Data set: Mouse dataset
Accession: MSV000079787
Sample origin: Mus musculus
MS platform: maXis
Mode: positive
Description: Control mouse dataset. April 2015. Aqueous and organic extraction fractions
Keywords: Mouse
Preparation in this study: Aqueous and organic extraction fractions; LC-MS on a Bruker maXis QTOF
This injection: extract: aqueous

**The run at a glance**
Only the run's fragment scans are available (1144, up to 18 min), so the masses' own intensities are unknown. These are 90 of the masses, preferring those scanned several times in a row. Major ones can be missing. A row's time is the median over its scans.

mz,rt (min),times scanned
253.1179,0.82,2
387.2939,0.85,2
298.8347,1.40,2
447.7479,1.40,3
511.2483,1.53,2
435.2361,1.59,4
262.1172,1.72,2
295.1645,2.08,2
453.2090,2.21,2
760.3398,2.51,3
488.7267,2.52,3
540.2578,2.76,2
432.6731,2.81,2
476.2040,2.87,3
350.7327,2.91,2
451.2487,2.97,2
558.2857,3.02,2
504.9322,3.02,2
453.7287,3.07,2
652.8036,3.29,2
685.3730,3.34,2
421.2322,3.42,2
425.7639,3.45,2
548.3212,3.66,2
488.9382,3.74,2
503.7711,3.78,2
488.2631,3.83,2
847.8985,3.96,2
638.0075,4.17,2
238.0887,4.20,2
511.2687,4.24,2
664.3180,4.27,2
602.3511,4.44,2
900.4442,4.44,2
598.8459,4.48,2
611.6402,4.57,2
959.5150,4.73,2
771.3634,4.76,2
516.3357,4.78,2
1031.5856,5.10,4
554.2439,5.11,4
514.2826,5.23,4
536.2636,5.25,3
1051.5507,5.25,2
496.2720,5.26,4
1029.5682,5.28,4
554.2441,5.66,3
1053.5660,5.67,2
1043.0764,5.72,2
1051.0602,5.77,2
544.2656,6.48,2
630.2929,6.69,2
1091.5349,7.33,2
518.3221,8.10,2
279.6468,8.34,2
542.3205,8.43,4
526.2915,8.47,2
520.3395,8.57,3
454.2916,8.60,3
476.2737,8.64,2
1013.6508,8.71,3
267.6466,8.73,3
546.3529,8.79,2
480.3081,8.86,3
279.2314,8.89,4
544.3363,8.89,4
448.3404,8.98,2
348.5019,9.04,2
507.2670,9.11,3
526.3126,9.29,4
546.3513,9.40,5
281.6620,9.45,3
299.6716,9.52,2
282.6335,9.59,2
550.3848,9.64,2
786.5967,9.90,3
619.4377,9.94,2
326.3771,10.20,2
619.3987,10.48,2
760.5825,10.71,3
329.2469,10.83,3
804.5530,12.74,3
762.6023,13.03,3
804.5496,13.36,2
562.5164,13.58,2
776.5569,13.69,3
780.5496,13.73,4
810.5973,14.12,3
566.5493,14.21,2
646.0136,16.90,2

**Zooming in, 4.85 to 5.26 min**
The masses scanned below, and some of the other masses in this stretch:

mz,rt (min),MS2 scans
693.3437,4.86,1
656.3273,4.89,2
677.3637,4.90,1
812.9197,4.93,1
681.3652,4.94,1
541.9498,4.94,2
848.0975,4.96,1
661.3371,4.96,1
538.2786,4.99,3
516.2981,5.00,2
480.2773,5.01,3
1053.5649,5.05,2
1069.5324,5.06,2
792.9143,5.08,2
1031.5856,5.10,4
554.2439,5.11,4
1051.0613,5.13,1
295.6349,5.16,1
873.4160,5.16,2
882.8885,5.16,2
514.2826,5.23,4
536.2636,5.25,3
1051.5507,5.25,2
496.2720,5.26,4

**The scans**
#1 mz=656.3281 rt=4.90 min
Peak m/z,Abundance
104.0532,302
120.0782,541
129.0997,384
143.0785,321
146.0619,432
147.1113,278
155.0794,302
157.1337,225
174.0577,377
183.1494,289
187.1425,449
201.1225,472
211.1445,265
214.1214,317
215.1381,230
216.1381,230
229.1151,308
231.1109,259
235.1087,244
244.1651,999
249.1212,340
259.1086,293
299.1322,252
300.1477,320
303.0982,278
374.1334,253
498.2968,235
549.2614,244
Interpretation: Low-mass fragments fit 147.1113 C6H15N2O2+. No confident formula. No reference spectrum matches.

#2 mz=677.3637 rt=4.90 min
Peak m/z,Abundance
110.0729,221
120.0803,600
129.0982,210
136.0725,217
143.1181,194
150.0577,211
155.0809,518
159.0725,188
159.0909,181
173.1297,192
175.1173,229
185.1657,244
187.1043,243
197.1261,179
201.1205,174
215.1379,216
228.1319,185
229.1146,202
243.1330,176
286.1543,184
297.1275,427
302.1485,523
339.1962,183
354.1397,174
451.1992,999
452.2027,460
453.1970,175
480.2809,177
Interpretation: C33H53N6O7S+; most likely C33H52N6O7S as [M+H]+. No structure assigned. This scan alone may not settle the call.

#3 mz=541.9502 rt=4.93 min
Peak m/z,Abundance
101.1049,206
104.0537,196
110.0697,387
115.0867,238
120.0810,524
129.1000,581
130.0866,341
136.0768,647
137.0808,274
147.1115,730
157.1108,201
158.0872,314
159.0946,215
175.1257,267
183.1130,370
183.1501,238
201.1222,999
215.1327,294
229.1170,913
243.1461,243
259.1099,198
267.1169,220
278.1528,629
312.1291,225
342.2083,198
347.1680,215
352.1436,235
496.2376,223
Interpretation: Low-mass fragments fit 147.1115 C6H15N2O2+, 130.0866 C6H12NO2+, 115.0867 C5H11N2O+. No confident formula. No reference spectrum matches.

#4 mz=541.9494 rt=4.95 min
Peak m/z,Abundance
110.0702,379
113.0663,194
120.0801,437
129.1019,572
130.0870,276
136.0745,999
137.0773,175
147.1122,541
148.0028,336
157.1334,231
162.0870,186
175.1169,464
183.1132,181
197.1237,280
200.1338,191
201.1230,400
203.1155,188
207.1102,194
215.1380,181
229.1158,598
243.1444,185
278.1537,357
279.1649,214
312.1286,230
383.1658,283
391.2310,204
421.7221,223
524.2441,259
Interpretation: Low-mass fragments fit 130.0870 C6H12NO2+. No confident formula. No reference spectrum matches.

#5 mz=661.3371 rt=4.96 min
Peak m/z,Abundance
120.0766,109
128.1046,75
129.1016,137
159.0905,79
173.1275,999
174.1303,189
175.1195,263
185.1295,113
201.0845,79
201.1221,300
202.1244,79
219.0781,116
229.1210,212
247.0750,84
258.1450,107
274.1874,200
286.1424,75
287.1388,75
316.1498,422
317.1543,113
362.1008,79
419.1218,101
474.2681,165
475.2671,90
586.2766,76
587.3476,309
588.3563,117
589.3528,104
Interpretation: Tentative composition C28H49N6O12+.

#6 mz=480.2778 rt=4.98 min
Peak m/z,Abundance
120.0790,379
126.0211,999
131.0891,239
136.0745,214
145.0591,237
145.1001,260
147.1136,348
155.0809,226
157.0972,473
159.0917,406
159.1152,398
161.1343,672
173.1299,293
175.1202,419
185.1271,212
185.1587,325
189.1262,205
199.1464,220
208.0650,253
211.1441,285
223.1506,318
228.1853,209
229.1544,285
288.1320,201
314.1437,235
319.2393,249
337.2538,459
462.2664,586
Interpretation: The ion is C26H42NO5S+. Likely class: Steroids and steroid derivatives.

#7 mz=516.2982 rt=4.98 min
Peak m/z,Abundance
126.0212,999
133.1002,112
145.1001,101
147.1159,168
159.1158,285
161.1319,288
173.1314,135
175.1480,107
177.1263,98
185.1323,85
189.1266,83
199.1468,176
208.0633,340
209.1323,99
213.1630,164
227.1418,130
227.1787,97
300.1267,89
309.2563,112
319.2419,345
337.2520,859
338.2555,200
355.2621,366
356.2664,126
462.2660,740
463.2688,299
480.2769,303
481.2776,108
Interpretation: Fragment formulas: 462.2660 C26H40NO4S+, 126.0212 C2H8NO3S+. C26H46NO7S+; most likely C26H45NO7S as [M+H]+. No structure assigned. Likely class: Steroids and steroid derivatives.

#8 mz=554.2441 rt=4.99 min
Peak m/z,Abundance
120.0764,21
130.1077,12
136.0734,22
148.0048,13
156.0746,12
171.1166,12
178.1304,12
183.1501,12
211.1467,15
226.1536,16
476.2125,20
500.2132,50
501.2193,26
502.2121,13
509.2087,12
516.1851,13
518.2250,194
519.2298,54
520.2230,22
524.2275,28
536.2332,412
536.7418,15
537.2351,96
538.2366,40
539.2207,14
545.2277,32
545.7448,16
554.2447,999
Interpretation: Mass differences fit H2O to 536.2332, 2 H2O to 518.2250, 3 H2O to 500.2132. Ranked ion formulas (unconfirmed): C23H40NO14+ 0.36. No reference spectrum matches.

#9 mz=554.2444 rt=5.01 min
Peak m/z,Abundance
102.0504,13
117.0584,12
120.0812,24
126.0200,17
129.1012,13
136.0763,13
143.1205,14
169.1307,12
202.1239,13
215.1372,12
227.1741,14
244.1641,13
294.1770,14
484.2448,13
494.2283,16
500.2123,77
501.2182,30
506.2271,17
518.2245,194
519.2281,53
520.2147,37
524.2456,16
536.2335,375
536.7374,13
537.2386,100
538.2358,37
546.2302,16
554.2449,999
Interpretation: Mass differences fit H2O to 536.2335, 2 H2O to 518.2245, 3 H2O to 500.2123. Ranked ion formulas (unconfirmed): C27H37N3NaO8+ 0.20. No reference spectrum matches.

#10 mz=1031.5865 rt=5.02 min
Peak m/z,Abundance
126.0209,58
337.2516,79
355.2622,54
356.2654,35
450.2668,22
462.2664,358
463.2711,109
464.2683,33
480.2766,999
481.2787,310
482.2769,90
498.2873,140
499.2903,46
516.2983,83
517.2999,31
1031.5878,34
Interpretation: The ion is C52H91N2O14S2+. Likely class: Steroids and steroid derivatives.

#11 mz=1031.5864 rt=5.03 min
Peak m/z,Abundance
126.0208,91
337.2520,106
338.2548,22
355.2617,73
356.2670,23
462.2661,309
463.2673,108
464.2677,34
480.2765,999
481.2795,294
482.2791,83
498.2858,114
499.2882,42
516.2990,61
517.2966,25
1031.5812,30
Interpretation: The ion is C52H91N2O14S2+. Likely class: Steroids and steroid derivatives.

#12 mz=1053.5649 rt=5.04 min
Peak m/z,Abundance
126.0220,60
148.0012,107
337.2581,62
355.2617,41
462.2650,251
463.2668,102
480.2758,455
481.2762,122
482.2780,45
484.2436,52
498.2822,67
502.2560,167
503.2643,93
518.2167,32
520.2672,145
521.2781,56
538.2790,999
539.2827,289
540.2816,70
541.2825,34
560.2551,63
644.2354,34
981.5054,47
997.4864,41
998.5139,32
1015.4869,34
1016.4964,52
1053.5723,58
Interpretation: Comes out with scan 7, and together they fit one molecule, C26H45NO7S, as [M+H]+ there and [2M+Na]+ here. The ion is then C52H90N2NaO14S2+.

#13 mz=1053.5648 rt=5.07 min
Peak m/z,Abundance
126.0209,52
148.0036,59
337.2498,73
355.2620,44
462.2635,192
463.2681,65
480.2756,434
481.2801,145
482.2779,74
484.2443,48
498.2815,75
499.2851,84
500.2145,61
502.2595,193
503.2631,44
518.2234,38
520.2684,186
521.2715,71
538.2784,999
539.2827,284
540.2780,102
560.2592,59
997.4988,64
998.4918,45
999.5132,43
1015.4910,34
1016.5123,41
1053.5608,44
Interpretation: Comes out with scan 7, and the two masses fit one molecule, C26H45NO7S, as [M+H]+ there and [2M+Na]+ here. That would make the ion C52H90N2NaO14S2+.

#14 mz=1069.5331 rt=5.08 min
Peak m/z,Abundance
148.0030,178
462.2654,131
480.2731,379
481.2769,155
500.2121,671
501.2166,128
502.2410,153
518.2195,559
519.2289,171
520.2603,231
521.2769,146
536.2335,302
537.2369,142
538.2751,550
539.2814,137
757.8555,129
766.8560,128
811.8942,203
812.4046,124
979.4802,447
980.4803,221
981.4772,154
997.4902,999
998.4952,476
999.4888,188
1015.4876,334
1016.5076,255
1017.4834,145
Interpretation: Tentative composition C52H90KN2O14S2+. This ion alone may not settle the call.

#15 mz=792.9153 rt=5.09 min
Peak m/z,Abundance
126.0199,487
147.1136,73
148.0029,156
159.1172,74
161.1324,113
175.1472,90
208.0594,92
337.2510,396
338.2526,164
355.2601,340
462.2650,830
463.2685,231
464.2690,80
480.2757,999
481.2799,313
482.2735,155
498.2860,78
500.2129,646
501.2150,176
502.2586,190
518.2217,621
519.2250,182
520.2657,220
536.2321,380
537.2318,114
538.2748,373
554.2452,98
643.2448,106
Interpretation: Low-mass fragments fit 161.1324 C12H17+, 159.1172 C12H15+. No confident formula. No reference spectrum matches.

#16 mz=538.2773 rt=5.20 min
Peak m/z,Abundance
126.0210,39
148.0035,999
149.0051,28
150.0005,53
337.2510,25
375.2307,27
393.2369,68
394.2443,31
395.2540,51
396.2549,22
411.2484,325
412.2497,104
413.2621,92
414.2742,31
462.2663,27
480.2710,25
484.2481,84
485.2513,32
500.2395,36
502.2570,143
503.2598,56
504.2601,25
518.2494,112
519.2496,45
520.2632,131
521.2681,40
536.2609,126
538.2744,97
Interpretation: This mass peaks at the same time as that of scan 7, and together they fit one molecule, C26H45NO7S, as [M+H]+ there and [M+Na]+ here. [M+Na]+ of C26H45NO7S. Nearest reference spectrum Taurocholic acid, CC(CCC(O)=NCCS(=O)(=O)O)C1CCC2C3C(O)CC4CC(O)CCC4(C)C3CC(O)C12C; the fit is partial, so an isomer is as likely. Ambiguous: taurohyocholic acid (CC(CCC(=O)NCCS(=O)(=O)O)C1CCC2C3C(O)C(O)C4CC(O)CCC4(C)C3CCC12C) fits too.

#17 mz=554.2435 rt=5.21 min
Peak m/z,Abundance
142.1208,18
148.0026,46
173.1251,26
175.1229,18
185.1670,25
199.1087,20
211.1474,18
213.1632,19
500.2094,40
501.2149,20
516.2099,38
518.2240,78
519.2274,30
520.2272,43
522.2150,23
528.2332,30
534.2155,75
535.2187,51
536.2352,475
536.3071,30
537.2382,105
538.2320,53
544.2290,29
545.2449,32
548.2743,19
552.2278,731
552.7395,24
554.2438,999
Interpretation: Mass differences fit H2O to 536.2352, 2 H2O to 518.2240. Ranked ion formulas (unconfirmed): C23H40NO14+ 0.80; C27H37N3NaO8+ 0.13. If right, neutral C23H39NO14, [M+H]+. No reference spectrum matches.

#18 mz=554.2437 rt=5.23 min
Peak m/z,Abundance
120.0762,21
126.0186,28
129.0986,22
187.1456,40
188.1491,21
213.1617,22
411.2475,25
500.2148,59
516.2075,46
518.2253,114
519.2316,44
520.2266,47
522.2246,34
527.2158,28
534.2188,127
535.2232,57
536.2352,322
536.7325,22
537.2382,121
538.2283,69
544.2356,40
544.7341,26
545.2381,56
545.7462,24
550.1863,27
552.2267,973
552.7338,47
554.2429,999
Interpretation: Mass differences fit H2O to 536.2352, 2 H2O to 518.2253. Ranked ion formulas (unconfirmed): C23H40NO14+ 0.64. If right, neutral C23H39NO14, [M+H]+. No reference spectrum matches.

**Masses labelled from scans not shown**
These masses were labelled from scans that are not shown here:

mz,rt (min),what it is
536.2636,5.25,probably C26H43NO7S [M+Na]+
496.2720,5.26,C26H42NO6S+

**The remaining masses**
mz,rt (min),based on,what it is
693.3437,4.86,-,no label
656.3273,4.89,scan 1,no label
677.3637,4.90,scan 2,probably C33H52N6O7S [M+H]+
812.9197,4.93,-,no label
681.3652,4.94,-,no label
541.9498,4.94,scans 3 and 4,no label
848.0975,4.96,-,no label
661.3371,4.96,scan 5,tentatively C28H49N6O12+
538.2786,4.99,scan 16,"tentatively Taurocholic acid or an isomer, C26H45NO7S [M+Na]+"
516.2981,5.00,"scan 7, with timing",probably [M+H]+ of the molecule that gives 538.2786 (tentatively Taurocholic acid or an isomer)
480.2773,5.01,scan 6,C26H42NO5S+
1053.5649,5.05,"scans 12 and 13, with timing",probably [2M+Na]+ of the molecule that gives 538.2786 (tentatively Taurocholic acid or an isomer)
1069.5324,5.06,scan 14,tentatively C52H90KN2O14S2+
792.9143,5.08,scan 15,no label
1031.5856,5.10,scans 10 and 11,C52H91N2O14S2+
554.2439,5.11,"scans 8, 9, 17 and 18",no label
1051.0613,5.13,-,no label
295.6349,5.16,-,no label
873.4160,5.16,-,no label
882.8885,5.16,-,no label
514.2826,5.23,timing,probably [M+H]+ of the molecule that gives 536.2636 (C26H43NO7S)
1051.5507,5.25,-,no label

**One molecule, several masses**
- At 4.99 min, 3 masses probably come from one molecule, tentatively Taurocholic acid or an isomer (C26H45NO7S): 538.2786 [M+Na]+, 516.2981 [M+H]+ and 1053.5649 [2M+Na]+.
- At 5.25 min, 2 masses probably come from one molecule, C26H43NO7S: 536.2636 [M+Na]+ and 514.2826 [M+H]+.